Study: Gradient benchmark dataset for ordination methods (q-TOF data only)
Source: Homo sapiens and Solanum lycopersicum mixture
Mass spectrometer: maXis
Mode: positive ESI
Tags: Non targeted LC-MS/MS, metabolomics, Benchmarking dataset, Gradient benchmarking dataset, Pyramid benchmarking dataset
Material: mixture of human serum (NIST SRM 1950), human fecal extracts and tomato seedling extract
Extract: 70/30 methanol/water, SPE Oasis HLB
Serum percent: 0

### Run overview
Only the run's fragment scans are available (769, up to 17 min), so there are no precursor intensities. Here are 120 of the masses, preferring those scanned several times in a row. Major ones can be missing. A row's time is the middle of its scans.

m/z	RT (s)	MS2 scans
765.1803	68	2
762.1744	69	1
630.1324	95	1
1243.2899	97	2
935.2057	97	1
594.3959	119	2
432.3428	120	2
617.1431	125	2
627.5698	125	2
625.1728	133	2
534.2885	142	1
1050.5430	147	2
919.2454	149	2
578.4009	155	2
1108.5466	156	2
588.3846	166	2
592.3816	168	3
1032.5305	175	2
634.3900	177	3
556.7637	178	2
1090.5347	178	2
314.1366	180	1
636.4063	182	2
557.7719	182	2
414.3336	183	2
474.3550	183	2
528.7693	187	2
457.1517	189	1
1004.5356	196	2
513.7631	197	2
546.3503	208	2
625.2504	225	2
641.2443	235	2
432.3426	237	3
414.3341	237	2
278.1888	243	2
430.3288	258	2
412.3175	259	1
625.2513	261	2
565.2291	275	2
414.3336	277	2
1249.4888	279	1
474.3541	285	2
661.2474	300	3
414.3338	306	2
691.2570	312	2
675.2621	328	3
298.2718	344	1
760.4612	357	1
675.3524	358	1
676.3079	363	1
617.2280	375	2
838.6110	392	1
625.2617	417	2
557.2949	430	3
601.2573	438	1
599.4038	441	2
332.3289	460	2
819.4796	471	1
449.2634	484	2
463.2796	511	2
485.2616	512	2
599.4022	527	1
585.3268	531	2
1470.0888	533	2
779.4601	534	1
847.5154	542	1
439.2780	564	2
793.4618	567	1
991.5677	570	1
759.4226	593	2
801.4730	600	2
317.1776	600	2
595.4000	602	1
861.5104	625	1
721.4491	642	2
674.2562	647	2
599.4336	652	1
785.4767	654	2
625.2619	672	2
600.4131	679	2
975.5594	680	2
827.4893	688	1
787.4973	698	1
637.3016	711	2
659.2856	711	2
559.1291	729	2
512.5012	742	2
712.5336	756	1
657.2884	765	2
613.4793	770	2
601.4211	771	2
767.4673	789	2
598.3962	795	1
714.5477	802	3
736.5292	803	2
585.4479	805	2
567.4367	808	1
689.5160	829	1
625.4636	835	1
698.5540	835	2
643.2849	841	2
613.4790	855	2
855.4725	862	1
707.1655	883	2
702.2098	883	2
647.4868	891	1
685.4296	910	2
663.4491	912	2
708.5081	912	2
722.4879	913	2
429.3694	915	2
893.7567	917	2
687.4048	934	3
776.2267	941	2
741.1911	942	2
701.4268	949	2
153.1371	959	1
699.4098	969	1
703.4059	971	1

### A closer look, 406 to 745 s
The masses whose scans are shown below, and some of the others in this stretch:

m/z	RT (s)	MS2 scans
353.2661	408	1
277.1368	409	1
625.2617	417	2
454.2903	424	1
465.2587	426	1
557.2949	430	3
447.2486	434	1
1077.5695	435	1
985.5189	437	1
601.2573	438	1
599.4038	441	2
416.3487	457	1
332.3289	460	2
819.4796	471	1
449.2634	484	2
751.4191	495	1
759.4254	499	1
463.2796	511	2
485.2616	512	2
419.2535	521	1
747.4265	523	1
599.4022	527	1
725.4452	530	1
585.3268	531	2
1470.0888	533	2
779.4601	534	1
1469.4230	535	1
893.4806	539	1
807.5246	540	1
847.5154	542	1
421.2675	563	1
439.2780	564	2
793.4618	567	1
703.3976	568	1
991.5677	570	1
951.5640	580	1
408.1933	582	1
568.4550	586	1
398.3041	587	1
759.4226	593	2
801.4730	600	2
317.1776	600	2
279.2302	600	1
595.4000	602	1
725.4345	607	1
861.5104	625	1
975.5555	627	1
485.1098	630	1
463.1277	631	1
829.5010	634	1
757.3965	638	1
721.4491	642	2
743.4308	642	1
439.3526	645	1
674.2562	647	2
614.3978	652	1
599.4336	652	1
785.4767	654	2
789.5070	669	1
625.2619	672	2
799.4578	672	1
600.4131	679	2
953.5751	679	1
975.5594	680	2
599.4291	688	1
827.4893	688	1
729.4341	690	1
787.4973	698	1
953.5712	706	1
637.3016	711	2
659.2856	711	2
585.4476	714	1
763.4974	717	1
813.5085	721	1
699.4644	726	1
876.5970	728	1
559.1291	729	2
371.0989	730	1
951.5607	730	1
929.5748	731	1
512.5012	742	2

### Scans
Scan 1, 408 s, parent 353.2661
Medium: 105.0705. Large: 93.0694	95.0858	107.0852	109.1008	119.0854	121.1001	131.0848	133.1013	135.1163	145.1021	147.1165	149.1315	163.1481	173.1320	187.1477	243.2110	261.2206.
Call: Likely formula C21H36O4 ([M+H]+, ion C21H37O4+). Confidence 0.97. Class: Fatty Acyls.
Fragment ions: m/z 93.0694 C7H9+; m/z 95.0858 C7H11+; m/z 105.0705 C8H9+; m/z 107.0852 C8H11+; m/z 109.1008 C8H13+; m/z 119.0854 C9H11+; m/z 121.1001 C9H13+; m/z 131.0848 C10H11+; m/z 133.1013 C10H13+; m/z 135.1163 C10H15+; m/z 147.1165 C11H15+; m/z 149.1315 C11H17+; m/z 163.1481 C12H19+; m/z 173.1320 C13H17+; m/z 187.1477 C14H19+; m/z 243.2110 C18H27+; m/z 261.2206 C18H29O+ (C3H8O3 lost)

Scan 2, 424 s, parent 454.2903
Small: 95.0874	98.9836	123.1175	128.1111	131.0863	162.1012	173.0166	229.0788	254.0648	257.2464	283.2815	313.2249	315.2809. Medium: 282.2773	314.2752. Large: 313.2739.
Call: Lipid: LPE 16:0 (C21H44NO7P, [M+H]+). The spectrum gives chain length, not branching or attachment site.
Fragment ions: m/z 98.9836 H4O4P+; m/z 282.2773 C18H36NO+; m/z 313.2739 C19H37O3+

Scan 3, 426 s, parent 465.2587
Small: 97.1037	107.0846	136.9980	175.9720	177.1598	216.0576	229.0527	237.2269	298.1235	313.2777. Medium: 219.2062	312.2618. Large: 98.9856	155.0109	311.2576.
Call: Best ion formula, uncertain: C22H42O8P+. This ion alone may not settle the call. Confidence 0.71.
Fragment ions: m/z 107.0846 C8H11+; m/z 155.0109 C3H8O5P+; m/z 311.2576 C19H35O3+

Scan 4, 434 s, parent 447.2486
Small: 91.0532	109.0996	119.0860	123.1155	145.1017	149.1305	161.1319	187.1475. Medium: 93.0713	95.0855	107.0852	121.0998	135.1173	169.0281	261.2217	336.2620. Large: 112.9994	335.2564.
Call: Likely formula C22H39O7P ([M+H]+, ion C22H40O7P+). Confidence 0.94. Class: Glycerophospholipids.
Fragment ions: m/z 91.0532 C7H7+; m/z 95.0855 C7H11+; m/z 107.0852 C8H11+; m/z 112.9994 CH6O4P+; m/z 119.0860 C9H11+; m/z 121.0998 C9H13+; m/z 123.1155 C9H15+; m/z 135.1173 C10H15+; m/z 145.1017 C11H13+; m/z 161.1319 C12H17+; m/z 187.1475 C14H19+; m/z 261.2217 C18H29O+; m/z 335.2564 C21H35O3+
Structure candidates for C22H39O7P [M+H]+, most likely first: 20% CCC=CCC=CCC=CCCCCCCCC(=O)OCC(O)COP(=O)(O)OC (in silico); 3% CCC=CCC=CCC=CCCCCCCCC(=O)OC(CO)COP(=O)(O)OC (in silico); 77% other

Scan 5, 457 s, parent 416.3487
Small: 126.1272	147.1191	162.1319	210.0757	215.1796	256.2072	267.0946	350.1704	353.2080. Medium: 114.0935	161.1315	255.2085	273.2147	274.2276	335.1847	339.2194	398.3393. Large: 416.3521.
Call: [M+H]+ of C27H45NO2; probably Tomatidine, CC1CCC2(NC1)OC1CC3C4CCC5CC(O)CCC5(C)C4CCC3(C)C1C2C or a near isomer.

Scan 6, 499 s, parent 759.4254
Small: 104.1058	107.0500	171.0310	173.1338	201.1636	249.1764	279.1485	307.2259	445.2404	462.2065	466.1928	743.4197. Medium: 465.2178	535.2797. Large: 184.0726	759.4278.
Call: Low-mass fragments fit 107.0500 C7H7O+, 104.1058 C5H14NO+.

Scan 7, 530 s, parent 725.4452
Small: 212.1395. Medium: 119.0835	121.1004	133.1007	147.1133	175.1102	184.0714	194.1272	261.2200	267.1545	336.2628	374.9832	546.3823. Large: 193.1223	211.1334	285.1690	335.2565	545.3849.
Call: Neutral losses: C6H12O6 to 545.3849. Low-mass fragments fit 133.1007 C10H13+, 121.1004 C9H13+.

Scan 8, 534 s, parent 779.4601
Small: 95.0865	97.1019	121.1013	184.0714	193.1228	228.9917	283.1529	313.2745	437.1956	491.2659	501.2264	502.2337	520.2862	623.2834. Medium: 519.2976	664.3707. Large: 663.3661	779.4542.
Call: Low-mass fragments fit 121.1013 C9H13+, 97.1019 C7H13+.

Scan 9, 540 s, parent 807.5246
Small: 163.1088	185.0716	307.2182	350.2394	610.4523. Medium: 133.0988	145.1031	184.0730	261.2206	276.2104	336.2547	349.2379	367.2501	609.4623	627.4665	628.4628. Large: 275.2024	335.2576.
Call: Neutral losses: C6H12O6 to 627.4665.

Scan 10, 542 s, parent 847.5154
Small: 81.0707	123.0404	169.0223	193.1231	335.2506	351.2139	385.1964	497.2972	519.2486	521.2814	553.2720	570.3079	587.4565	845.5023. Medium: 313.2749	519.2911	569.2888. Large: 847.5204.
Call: Low-mass fragments fit 81.0707 C6H9+.

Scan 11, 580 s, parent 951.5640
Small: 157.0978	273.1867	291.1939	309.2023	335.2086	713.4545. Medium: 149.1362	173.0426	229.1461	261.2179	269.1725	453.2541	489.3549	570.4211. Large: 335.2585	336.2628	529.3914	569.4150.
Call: Best ion formula, uncertain: C51H83O16+. Confidence 0.80.
Fragment ions: m/z 269.1725 C15H25O4+; m/z 291.1939 C18H27O3+; m/z 335.2585 C21H35O3+; m/z 453.2541 C35H33+; m/z 489.3549 C30H49O5+; m/z 529.3914 C33H53O5+; m/z 569.4150 C36H57O5+

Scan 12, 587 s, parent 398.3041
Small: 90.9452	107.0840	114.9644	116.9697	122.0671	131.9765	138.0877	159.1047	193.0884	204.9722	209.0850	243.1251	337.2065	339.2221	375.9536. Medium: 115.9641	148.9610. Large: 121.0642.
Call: Best ion formula, uncertain: C26H40NO2+. Confidence 0.87.
Fragment ions: m/z 121.0642 C8H9O+

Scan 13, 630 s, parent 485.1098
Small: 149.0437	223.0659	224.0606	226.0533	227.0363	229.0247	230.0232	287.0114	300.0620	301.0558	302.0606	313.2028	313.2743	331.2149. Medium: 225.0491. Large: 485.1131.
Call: Ion formula C23H21F3N2NaO3S+; adduct and structure open. This ion alone may not settle the call. Confidence 0.90.
Fragment ions: m/z 149.0437 C6H10FOS+; m/z 485.1131 C23H21F3N2NaO3S+ precursor

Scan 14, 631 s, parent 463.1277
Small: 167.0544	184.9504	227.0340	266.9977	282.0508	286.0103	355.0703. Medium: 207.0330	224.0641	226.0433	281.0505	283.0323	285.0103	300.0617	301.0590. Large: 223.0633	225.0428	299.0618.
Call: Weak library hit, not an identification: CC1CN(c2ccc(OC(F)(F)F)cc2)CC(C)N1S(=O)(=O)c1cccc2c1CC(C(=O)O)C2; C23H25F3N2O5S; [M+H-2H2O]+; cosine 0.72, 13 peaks.

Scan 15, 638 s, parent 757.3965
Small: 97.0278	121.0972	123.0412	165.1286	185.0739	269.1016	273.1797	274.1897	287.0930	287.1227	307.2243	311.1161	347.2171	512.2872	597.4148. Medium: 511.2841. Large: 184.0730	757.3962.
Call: No annotation.

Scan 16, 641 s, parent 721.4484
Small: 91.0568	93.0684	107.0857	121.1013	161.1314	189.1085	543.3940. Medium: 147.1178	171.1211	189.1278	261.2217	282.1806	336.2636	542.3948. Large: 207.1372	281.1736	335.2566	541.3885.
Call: Neutral losses: C6H12O6 to 541.3885. Low-mass fragments fit 121.1013 C9H13+, 107.0857 C8H11+.

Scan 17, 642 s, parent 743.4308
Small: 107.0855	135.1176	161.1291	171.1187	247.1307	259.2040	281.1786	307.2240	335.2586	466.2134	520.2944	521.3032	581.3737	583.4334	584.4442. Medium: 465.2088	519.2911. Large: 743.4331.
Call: Low-mass fragments fit 135.1176 C10H15+, 107.0855 C8H11+.

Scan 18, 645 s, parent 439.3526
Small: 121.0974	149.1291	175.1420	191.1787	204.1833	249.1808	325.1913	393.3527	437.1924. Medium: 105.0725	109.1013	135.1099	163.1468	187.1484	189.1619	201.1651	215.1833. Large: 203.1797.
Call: Ion formula C30H47O2+; adduct and structure open. Confidence 0.99.
Fragment ions: m/z 109.1013 C8H13+; m/z 163.1468 C12H19+; m/z 187.1484 C14H19+; m/z 189.1619 C14H21+; m/z 191.1787 C14H23+; m/z 203.1797 C15H23+; m/z 393.3527 C29H45+ (CH2O2 lost)

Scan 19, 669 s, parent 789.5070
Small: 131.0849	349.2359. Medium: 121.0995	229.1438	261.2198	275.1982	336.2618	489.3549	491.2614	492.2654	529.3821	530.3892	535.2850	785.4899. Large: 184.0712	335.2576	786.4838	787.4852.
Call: Low-mass fragments fit 131.0849 C10H11+.

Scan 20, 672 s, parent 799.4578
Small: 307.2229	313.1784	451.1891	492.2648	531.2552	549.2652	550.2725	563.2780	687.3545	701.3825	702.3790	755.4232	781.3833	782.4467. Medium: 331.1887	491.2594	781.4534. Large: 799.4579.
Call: Likely formula C43H68O12 ([M+Na]+, ion C43H68NaO12+). Confidence 0.87.
Fragment ions: m/z 307.2229 C17H32NaO3+; m/z 563.2780 C28H44NaO10+; m/z 701.3825 C37H58NaO11+ (C6H10O lost); m/z 781.4534 C43H66NaO11+ (H2O lost); m/z 799.4579 C43H68NaO12+ precursor

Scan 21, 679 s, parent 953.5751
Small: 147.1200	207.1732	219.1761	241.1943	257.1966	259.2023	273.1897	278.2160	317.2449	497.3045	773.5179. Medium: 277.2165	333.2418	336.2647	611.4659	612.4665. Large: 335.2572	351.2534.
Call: No annotation.

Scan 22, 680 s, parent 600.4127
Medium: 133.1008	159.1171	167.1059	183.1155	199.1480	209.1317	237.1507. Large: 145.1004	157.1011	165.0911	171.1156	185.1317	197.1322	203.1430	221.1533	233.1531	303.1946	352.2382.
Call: Low-mass fragments fit 159.1171 C12H15+, 157.1011 C12H13+, 145.1004 C11H13+, 133.1008 C10H13+. Tentative formulas, best first: C36H59NO4P+, score 0.11.

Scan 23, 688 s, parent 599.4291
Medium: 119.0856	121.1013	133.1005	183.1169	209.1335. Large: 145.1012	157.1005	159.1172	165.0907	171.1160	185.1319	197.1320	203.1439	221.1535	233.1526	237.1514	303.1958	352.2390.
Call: Low-mass fragments fit 171.1160 C13H15+, 159.1172 C12H15+, 157.1005 C12H13+, 145.1012 C11H13+, 133.1005 C10H13+, 121.1013 C9H13+, 119.0856 C9H11+. Tentative formulas, best first: C37H59O6+, score 0.38.

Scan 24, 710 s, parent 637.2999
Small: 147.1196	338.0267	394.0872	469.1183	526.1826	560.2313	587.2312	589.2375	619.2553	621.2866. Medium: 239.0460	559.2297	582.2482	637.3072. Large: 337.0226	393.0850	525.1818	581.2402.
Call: Best ion formula, uncertain: C33H51O8P2+. Confidence 0.58.
Fragment ions: m/z 239.0460 C11H12O4P+; m/z 337.0226 C11H15O8P2+; m/z 393.0850 C15H23O8P2+; m/z 469.1183 C21H27O8P2+; m/z 525.1818 C25H35O8P2+; m/z 581.2402 C29H43O8P2+ (C4H8 lost); m/z 582.2482 C29H44O8P2+•; m/z 637.3072 C33H51O8P2+ precursor
Structure candidates for C33H50O8P2 [M+H]+, most likely first: 47% CC(C)(C)c1ccc(OP2(=O)OCC3(CO2)COP(=O)(Oc2ccc(C(C)(C)C)cc2C(C)(C)C)OC3)c(C(C)(C)C)c1; 53% other

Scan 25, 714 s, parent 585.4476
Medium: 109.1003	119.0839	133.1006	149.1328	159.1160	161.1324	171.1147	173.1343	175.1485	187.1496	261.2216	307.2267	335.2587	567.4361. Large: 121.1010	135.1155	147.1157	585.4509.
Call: Best ion formula, uncertain: C37H61O5+.
Fragment ions: m/z 109.1003 C8H13+; m/z 121.1010 C9H13+; m/z 133.1006 C10H13+; m/z 135.1155 C10H15+; m/z 147.1157 C11H15+; m/z 149.1328 C11H17+; m/z 159.1160 C12H15+; m/z 161.1324 C12H17+; m/z 175.1485 C13H19+; m/z 261.2216 C18H29O+; m/z 307.2267 C19H31O3+; m/z 335.2587 C21H35O3+; m/z 567.4361 C37H59O4+ (H2O lost); m/z 585.4509 C37H61O5+ precursor

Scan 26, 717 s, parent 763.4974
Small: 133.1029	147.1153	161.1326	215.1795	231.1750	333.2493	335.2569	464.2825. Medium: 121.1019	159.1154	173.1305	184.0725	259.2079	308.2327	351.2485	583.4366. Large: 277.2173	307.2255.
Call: Best ion formula, uncertain: C43H71O11+. This scan alone may not settle the call. Confidence 0.71.
Fragment ions: m/z 121.1019 C9H13+; m/z 147.1153 C11H15+; m/z 159.1154 C12H15+; m/z 161.1326 C12H17+; m/z 215.1795 C16H23+; m/z 231.1750 C16H23O+; m/z 277.2173 C18H29O2+; m/z 307.2255 C19H31O3+; m/z 308.2327 C19H32O3+•; m/z 335.2569 C21H35O3+; m/z 583.4366 C37H59O5+

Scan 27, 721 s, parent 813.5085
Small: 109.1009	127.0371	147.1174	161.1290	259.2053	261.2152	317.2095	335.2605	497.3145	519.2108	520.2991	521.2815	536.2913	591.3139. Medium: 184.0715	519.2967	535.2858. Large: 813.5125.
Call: Low-mass fragments fit 147.1174 C11H15+, 109.1009 C8H13+.

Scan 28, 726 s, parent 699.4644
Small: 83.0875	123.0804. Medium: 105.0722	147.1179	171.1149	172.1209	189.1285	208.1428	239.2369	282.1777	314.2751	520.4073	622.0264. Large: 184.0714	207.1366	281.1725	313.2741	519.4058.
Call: Neutral losses: C6H12O6 to 519.4058.

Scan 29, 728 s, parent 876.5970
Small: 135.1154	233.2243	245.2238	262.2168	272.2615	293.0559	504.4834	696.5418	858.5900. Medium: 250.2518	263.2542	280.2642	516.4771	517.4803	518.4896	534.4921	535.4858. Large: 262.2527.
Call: A weak lead: Hex2Cer 34:2;O3, C46H85NO14, [M+H]+. Confidence 0.91.
Fragment ions: m/z 135.1154 C10H15+; m/z 233.2243 C17H29+; m/z 250.2518 C17H32N+; m/z 262.2168 C17H28NO+; m/z 262.2527 C18H32N+; m/z 280.2642 C18H34NO+; m/z 516.4771 C34H62NO2+; m/z 517.4803 C31H65O5+; m/z 518.4896 C34H64NO2+; m/z 696.5418 C40H74NO8+; m/z 858.5900 C46H84NO13+ (H2O lost)

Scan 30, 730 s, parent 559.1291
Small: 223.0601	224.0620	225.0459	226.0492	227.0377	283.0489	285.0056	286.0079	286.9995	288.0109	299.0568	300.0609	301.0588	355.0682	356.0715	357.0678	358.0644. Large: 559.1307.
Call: Reads as siloxane background ion. This scan alone may not settle the call. Confidence 0.93.

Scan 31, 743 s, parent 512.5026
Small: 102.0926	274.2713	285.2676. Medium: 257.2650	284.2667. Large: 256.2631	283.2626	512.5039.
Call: Ion formula C32H66NO3+; adduct and structure open. Confidence 0.99.
Fragment ions: m/z 256.2631 C16H34NO+; m/z 283.2626 C18H35O2+; m/z 512.5039 C32H66NO3+ precursor

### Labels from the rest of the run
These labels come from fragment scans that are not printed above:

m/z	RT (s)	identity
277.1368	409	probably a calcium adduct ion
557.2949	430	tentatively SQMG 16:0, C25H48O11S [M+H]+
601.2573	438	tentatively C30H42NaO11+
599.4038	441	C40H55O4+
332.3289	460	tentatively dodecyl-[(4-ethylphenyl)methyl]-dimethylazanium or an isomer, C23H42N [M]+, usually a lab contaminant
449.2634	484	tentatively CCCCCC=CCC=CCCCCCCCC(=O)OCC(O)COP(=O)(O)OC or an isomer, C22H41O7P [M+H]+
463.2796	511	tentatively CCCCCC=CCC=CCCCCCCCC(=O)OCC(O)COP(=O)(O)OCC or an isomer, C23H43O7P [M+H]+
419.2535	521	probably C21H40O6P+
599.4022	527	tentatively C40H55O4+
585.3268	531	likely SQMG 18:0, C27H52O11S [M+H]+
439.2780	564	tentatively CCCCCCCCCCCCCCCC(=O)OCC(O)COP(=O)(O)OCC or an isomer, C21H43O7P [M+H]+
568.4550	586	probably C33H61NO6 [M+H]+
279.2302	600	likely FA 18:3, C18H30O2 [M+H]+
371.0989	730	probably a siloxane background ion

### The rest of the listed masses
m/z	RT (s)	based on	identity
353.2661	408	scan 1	probably C21H36O4 [M+H]+
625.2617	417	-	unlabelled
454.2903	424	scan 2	LPE 16:0, C21H44NO7P [M+H]+
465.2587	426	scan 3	tentatively C22H42O8P+
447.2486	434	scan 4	probably C22H39O7P [M+H]+
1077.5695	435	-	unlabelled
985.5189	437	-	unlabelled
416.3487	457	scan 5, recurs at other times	likely Tomatidine or an isomer, C27H45NO2 [M+H]+ (perhaps background, or a peak's tail)
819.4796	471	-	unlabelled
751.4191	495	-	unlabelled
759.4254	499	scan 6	unlabelled
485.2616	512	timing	probably [M+Na]+ of the molecule that gives 463.2796 (tentatively CCCCCC=CCC=CCCCCCCCC(=O)OCC(O)COP(=O)(O)OCC or an isomer)
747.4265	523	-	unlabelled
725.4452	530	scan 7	unlabelled
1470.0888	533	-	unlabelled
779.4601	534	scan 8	unlabelled
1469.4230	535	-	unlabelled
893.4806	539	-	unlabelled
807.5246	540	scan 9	unlabelled
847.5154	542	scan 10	unlabelled
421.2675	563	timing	probably [M+H-H2O]+ of the molecule that gives 439.2780 (tentatively CCCCCCCCCCCCCCCC(=O)OCC(O)COP(=O)(O)OCC or an isomer)
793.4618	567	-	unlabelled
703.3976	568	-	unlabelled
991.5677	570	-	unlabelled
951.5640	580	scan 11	tentatively C51H83O16+
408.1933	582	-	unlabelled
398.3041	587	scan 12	tentatively C26H40NO2+
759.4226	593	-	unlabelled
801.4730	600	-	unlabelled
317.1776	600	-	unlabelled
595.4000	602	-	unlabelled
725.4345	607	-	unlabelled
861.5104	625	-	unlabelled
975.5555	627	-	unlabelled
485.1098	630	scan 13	probably C23H21F3N2NaO3S+
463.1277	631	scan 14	unlabelled
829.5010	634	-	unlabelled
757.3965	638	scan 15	unlabelled
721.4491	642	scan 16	unlabelled
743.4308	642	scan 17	unlabelled
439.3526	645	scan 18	C30H47O2+
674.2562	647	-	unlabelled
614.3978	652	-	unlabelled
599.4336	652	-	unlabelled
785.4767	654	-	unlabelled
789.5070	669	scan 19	unlabelled
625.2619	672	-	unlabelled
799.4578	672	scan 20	probably C43H68O12 [M+Na]+
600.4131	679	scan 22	unlabelled
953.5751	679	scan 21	unlabelled
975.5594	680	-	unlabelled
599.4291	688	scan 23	unlabelled
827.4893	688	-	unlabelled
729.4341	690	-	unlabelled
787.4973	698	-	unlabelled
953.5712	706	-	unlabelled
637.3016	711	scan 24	tentatively C33H51O8P2+
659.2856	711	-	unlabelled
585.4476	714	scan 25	tentatively C37H61O5+
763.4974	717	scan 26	tentatively C43H71O11+
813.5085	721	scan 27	unlabelled
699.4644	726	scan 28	unlabelled
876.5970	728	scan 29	tentatively Hex2Cer 34:2;O3, C46H85NO14 [M+H]+
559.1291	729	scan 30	probably a siloxane background ion
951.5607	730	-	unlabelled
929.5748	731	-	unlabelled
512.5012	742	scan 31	C32H66NO3+

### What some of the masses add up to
- At 511 s, 2 masses probably come from one molecule, tentatively CCCCCC=CCC=CCCCCCCCC(=O)OCC(O)COP(=O)(O)OCC or an isomer (C23H43O7P): 463.2796 [M+H]+ and 485.2616 [M+Na]+.
- At 564 s, 2 masses probably come from one molecule, tentatively CCCCCCCCCCCCCCCC(=O)OCC(O)COP(=O)(O)OCC or an isomer (C21H43O7P): 439.2780 [M+H]+ and 421.2675 [M+H-H2O]+.